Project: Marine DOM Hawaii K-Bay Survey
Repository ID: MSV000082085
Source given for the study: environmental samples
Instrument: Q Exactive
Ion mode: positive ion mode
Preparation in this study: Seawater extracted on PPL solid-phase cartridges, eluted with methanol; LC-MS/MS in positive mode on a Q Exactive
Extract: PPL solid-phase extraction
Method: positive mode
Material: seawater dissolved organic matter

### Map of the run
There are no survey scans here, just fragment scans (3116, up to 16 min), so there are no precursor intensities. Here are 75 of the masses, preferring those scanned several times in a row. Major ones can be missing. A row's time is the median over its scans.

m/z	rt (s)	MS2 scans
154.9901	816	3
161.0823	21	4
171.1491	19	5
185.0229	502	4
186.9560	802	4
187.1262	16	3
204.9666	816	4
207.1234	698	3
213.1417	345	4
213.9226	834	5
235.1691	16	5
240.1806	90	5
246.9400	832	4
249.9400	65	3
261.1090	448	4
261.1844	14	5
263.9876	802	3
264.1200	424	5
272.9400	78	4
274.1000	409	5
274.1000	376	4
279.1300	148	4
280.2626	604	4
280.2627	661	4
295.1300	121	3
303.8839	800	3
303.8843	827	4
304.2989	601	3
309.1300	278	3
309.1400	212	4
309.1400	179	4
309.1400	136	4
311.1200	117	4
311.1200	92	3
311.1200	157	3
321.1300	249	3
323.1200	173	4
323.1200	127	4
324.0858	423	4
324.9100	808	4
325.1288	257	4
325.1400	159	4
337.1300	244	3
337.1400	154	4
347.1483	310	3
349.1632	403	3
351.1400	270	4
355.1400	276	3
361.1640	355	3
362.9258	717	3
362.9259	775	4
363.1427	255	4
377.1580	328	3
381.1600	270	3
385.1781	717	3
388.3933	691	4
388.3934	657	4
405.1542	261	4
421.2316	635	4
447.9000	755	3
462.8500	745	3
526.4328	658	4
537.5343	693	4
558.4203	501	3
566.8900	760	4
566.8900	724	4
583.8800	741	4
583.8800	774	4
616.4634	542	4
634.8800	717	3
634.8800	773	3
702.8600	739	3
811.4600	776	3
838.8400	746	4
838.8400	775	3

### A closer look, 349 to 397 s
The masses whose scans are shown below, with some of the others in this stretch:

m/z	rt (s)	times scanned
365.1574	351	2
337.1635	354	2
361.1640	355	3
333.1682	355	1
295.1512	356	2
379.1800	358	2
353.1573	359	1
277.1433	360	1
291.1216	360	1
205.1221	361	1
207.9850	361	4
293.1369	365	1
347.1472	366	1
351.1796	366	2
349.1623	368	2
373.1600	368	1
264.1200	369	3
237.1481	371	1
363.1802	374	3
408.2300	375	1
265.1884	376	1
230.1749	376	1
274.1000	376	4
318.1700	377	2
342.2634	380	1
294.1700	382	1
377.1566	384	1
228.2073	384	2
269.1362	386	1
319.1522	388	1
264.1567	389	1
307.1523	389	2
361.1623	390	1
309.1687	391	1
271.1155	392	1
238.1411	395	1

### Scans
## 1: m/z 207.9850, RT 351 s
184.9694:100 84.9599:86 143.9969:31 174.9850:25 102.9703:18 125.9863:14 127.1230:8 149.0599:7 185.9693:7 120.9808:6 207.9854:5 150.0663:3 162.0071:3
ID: Reads as inorganic or metal-containing ion. Estimated probability 0.80.

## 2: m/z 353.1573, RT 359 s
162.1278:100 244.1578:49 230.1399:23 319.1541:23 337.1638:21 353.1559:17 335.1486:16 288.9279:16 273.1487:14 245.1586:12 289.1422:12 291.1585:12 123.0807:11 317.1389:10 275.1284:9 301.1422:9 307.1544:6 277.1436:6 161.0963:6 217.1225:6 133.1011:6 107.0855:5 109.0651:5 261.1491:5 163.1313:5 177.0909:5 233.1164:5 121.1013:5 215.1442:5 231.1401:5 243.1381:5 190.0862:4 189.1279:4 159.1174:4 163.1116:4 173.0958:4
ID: Tentative composition C18H25O7+. Some main peaks are unassigned, so the spectrum may be mixed.

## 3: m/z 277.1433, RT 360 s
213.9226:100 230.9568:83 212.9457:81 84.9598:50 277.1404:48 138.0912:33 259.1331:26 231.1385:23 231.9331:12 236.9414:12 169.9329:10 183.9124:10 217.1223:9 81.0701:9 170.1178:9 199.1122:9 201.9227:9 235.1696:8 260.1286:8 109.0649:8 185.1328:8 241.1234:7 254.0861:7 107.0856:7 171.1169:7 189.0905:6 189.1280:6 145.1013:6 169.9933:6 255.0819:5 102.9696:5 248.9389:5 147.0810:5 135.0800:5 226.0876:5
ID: Ion formula C16H21O4+; adduct and structure open. A better scan would help confirm this. Some main peaks are unassigned, so the spectrum may be mixed.

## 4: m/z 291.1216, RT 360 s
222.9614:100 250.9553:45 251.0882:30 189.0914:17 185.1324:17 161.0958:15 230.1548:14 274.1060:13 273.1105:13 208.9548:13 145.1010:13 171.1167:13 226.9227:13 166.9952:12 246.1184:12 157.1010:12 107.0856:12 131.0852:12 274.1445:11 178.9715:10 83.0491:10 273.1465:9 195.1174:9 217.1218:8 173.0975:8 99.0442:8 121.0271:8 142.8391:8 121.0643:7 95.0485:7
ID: Precursor loses H2O to 273.1105. Small ions: 171.1167 C13H15+, 157.1010 C12H13+, 145.1010 C11H13+, 131.0852 C10H11+, 107.0856 C8H11+, 99.0442 C5H7O2+. Formula: undetermined. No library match.

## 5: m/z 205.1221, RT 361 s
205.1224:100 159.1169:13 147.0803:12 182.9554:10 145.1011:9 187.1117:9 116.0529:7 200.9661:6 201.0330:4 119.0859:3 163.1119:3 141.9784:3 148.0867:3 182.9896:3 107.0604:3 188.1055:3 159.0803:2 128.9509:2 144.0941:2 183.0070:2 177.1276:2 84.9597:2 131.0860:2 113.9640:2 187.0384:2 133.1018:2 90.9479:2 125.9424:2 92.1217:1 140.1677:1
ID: Ion formula C13H17O2+; adduct and structure open. Estimated probability 0.99.
Fragment ions: 119.0859: C9H11+ (C4H6O2 lost); 131.0860: C10H11+ (C3H6O2 lost); 133.1018: C10H13+ (C3H4O2 lost); 144.0941: C11H12+•; 145.1011: C11H13+ (C2H4O2 lost); 147.0803: C10H11O+ (C3H6O lost); 159.0803: C11H11O+ (C2H6O lost); 159.1169: C12H15+ (CH2O2 lost); 163.1119: C11H15O+ (C2H2O lost); 177.1276: C12H17O+ (CO lost); 187.1117: C13H15O+ (H2O lost); 205.1224: precursor

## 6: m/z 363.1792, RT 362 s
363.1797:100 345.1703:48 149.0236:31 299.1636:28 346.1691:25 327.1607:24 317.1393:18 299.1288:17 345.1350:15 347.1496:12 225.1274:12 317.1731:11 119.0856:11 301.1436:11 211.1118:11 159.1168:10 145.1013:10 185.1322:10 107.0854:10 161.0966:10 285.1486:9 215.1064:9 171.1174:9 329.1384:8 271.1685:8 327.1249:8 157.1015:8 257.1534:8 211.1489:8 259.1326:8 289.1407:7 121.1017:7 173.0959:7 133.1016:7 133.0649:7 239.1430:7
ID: Ion formula C20H27O6+; adduct and structure open. Estimated probability 1.00.
Fragment ions: 107.0854: C8H11+; 119.0856: C9H11+; 121.1017: C9H13+; 133.0649: C9H9O+; 133.1016: C10H13+; 145.1013: C11H13+; 149.0236: C8H5O3+; 157.1015: C12H13+; 159.1168: C12H15+; 161.0966: C11H13O+; 171.1174: C13H15+ (C7H12O6 lost); 173.0959: C12H13O+ (C8H14O5 lost); 185.1322: C14H17+ (C6H10O6 lost); 211.1118: C15H15O+ (C5H12O5 lost); 211.1489: C16H19+ (C4H8O6 lost); 215.1064: C14H15O2+ (C6H12O4 lost); 225.1274: C16H17O+ (C4H10O5 lost); 239.1430: C17H19O+ (C3H8O5 lost); 257.1534: C17H21O2+ (C3H6O4 lost); 259.1326: C16H19O3+ (C4H8O3 lost); 271.1685: C18H23O2+ (C2H4O4 lost); 285.1486: C18H21O3+ (C2H6O3 lost); 299.1288: C18H19O4+; 299.1636: C19H23O3+ (CH2O2 + H2O lost); 301.1436: C18H21O4+ (C2H6O2 lost); 317.1393: C18H21O5+ (C2H6O lost); 327.1607: C20H23O4+ (2 H2O lost); 329.1384: C19H21O5+; 345.1703: C20H25O5+ (H2O lost); 347.1496: C19H23O6+ (CH4 lost); 363.1797: precursor

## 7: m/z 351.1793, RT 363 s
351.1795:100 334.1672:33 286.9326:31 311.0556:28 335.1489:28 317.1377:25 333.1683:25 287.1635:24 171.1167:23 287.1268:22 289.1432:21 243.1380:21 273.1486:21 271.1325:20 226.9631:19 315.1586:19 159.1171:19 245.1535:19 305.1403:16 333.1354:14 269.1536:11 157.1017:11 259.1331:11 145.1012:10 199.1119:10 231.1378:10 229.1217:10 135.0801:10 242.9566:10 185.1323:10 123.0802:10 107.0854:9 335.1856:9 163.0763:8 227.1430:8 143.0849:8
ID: Tentative composition C19H27O6+. Estimated probability 0.83.
Fragment ions: 107.0854: C8H11+; 123.0802: C8H11O+; 135.0801: C9H11O+; 143.0849: C11H11+; 145.1012: C11H13+; 157.1017: C12H13+ (C7H14O6 lost); 159.1171: C12H15+ (C7H12O6 lost); 163.0763: C10H11O2+ (C9H16O4 lost); 171.1167: C13H15+ (C6H12O6 lost); 185.1323: C14H17+ (C5H10O6 lost); 199.1119: C14H15O+ (C5H12O5 lost); 227.1430: C16H19O+ (C3H8O5 lost); 229.1217: C15H17O2+ (C4H10O4 lost); 231.1378: C15H19O2+ (C4H8O4 lost); 243.1380: C16H19O2+ (C3H8O4 lost); 245.1535: C16H21O2+ (C3H6O4 lost); 259.1331: C16H19O3+ (C3H8O3 lost); 269.1536: C18H21O2+; 271.1325: C17H19O3+; 273.1486: C17H21O3+ (C2H6O3 lost); 287.1268: C17H19O4+; 287.1635: C18H23O3+ (CH2O2 + H2O lost); 289.1432: C17H21O4+ (C2H6O2 lost); 315.1586: C19H23O4+ (2 H2O lost); 317.1377: C18H21O5+; 333.1683: C19H25O5+ (H2O lost); 335.1489: C18H23O6+ (CH4 lost); 351.1795: precursor

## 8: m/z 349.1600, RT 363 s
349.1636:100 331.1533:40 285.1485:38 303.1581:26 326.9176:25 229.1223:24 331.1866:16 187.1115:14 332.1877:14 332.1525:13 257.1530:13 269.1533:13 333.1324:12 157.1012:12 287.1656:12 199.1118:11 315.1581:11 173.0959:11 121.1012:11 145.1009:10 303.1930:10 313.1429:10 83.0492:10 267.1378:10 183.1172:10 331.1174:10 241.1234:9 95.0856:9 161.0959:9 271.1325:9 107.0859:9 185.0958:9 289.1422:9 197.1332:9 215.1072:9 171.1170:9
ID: Small ions: 171.1170 C13H15+, 157.1012 C12H13+, 145.1009 C11H13+, 121.1012 C9H13+, 107.0859 C8H11+, 95.0856 C7H11+, 83.0492 C5H7O+. Formula: undetermined. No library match.

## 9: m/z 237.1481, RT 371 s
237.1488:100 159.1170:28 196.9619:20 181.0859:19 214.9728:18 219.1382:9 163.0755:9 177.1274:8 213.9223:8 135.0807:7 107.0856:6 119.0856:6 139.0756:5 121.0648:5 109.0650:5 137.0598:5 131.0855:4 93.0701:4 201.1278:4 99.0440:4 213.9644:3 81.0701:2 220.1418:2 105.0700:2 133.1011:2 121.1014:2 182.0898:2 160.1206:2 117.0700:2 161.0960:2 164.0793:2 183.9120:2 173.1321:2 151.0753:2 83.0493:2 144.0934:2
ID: Likely formula C14H20O3 ([M+H]+, ion C14H21O3+). Estimated probability 0.95.
Fragment ions: 81.0701: C6H9+ (C8H12O3 lost); 83.0493: C5H7O+ (C9H14O2 lost); 93.0701: C7H9+ (C7H12O3 lost); 99.0440: C5H7O2+ (C9H14O lost); 105.0700: C8H9+ (C6H12O3 lost); 107.0856: C8H11+ (C6H10O3 lost); 109.0650: C7H9O+ (C7H12O2 lost); 117.0700: C9H9+ (C5H12O3 lost); 119.0856: C9H11+ (C5H10O3 lost); 121.0648: C8H9O+ (C6H12O2 lost); 121.1014: C9H13+ (C5H8O3 lost); 131.0855: C10H11+ (C4H10O3 lost); 133.1011: C10H13+ (C4H8O3 lost); 135.0807: C9H11O+ (C5H10O2 lost); 137.0598: C8H9O2+ (C6H12O lost); 139.0756: C8H11O2+ (C6H10O lost); 151.0753: C9H11O2+ (C5H10O lost); 159.1170: C12H15+ (C2H6O3 lost); 161.0960: C11H13O+ (C3H8O2 lost); 163.0755: C10H11O2+ (C4H10O lost); 173.1321: C13H17+ (CH2O2 + H2O lost); 177.1274: C12H17O+ (C2H4O2 lost); 181.0859: C10H13O3+ (C4H8 lost); 201.1278: C14H17O+ (2 H2O lost); 219.1382: C14H19O2+ (H2O lost); 237.1488: precursor

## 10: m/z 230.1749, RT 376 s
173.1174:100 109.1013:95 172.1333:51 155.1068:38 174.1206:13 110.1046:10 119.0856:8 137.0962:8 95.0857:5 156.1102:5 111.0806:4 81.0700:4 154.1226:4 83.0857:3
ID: Ion formula C12H24NO3+; adduct and structure open. Estimated probability 0.94.
Fragment ions: 95.0857: C7H11+ (C5H13NO3 lost); 109.1013: C8H13+ (C4H11NO3 lost); 111.0806: C7H11O+ (C5H13NO2 lost); 119.0856: C9H11+; 137.0962: C9H13O+; 155.1068: C9H15O2+ (C3H9NO lost); 172.1333: C9H18NO2+ (C3H6O lost); 173.1174: C9H17O3+ (C3H7N lost)

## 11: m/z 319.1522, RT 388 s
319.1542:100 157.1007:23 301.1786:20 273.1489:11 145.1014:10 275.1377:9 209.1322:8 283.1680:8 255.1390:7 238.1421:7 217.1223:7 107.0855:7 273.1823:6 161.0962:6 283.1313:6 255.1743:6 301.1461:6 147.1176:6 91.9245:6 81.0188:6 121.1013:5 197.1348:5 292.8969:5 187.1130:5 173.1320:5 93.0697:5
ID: Ion formula C18H23O5+; adduct and structure open. A better scan would help confirm this. Estimated probability 0.94.
Fragment ions: 93.0697: C7H9+; 107.0855: C8H11+; 121.1013: C9H13+ (C9H10O5 lost); 145.1014: C11H13+ (C7H10O5 lost); 147.1176: C11H15+ (C7H8O5 lost); 157.1007: C12H13+ (C6H10O5 lost); 161.0962: C11H13O+ (C7H10O4 lost); 173.1320: C13H17+ (C5H6O5 lost); 209.1322: C16H17+ (C2H6O5 lost); 217.1223: C14H17O2+ (C4H6O3 lost); 255.1390: C17H19O2+ (CH2O2 + H2O lost); 273.1489: C17H21O3+ (CH2O2 lost); 319.1542: precursor

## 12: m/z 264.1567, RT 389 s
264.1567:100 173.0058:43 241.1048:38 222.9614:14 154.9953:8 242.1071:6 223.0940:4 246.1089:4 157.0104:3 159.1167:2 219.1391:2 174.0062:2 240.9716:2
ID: Ion formula C13H23NNaO3+; adduct and structure open. This ion alone may not settle the call.

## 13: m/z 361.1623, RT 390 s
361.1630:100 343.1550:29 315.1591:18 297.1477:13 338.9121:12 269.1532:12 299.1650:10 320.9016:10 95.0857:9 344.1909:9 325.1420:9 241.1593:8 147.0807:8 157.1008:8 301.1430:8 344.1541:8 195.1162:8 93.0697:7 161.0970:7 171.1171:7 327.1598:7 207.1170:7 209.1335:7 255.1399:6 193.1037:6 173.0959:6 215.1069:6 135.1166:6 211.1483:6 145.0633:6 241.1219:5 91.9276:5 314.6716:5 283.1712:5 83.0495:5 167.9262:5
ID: Tentative composition C18H26NaO6+. Estimated probability 0.58.
Fragment ions: 83.0495: C5H7O+; 93.0697: C7H9+; 95.0857: C7H11+; 135.1166: C10H15+; 145.0633: C8H10NaO+; 147.0807: C10H11O+; 157.1008: C12H13+; 161.0970: C11H13O+; 171.1171: C13H15+ (C5H11NaO6 lost); 173.0959: C12H13O+ (C6H13NaO5 lost); 195.1162: C15H15+; 207.1170: C16H15+; 209.1335: C16H17+; 211.1483: C16H19+; 215.1069: C14H15O2+; 241.1219: C16H17O2+; 241.1593: C17H21O+; 269.1532: C18H21O2+; 297.1477: C17H22NaO3+ (CH2O2 + H2O lost); 301.1430: C18H21O4+; 361.1630: precursor

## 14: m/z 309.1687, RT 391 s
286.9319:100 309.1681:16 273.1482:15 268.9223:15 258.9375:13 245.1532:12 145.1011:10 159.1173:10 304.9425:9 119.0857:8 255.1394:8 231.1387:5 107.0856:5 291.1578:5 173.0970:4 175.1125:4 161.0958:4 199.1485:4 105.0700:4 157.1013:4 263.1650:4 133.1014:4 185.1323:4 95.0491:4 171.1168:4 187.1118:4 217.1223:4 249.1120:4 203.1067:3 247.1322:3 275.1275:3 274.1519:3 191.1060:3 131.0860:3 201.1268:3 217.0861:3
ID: Ion formula C17H25O5+; adduct and structure open. A better scan would help confirm this. Some main peaks are unassigned, so the spectrum may be mixed.

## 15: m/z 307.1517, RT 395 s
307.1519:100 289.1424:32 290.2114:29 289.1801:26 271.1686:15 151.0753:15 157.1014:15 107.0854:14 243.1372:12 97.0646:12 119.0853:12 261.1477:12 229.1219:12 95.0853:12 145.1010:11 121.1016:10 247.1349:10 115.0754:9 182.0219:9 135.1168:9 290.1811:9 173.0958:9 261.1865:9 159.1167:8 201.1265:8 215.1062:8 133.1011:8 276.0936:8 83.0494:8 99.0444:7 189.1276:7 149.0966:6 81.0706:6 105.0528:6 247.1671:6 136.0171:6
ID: Tentative composition C15H24NaO5+. Estimated probability 0.78.
Fragment ions: 81.0706: C6H9+; 83.0494: C5H7O+; 95.0853: C7H11+; 97.0646: C6H9O+; 99.0444: C5H7O2+; 107.0854: C8H11+; 115.0754: C6H11O2+ (C9H13NaO3 lost); 119.0853: C9H11+ (C6H13NaO5 lost); 121.1016: C9H13+ (C6H11NaO5 lost); 133.1011: C10H13+ (C5H11NaO5 lost); 135.1168: C10H15+ (C5H9NaO5 lost); 145.1010: C11H13+; 149.0966: C10H13O+ (C5H11NaO4 lost); 151.0753: C9H11O2+ (C6H13NaO3 lost); 157.1014: C12H13+; 159.1167: C12H15+; 173.0958: C12H13O+; 189.1276: C13H17O+; 201.1265: C14H17O+; 215.1062: C14H15O2+; 229.1219: C15H17O2+; 289.1424: C15H22NaO4+ (H2O lost); 307.1519: precursor

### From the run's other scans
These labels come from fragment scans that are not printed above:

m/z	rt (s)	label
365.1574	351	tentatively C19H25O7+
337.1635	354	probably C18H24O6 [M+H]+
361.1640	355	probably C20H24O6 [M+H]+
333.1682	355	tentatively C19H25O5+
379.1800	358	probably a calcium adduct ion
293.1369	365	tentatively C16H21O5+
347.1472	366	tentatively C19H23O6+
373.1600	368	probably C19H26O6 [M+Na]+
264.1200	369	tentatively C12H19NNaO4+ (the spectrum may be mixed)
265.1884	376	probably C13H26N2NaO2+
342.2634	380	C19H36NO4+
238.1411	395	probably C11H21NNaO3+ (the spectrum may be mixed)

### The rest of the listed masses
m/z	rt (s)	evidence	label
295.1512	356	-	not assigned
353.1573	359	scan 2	tentatively C18H25O7+ (the spectrum may be mixed)
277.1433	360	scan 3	probably C16H21O4+ (the spectrum may be mixed)
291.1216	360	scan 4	not assigned
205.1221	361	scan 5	C13H17O2+
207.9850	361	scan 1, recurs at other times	probably an inorganic or metal-containing ion (perhaps background, or a peak's tail)
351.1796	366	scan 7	tentatively C19H27O6+
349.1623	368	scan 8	not assigned
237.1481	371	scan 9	probably C14H20O3 [M+H]+
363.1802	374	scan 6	C20H27O6+
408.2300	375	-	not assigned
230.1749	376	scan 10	C12H24NO3+
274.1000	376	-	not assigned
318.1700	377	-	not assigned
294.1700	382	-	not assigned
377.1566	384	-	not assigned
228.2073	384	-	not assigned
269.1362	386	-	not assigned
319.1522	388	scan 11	probably C18H23O5+
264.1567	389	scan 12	probably C13H23NNaO3+
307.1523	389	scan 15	tentatively C15H24NaO5+
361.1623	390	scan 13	tentatively C18H26NaO6+
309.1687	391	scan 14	probably C17H25O5+ (the spectrum may be mixed)
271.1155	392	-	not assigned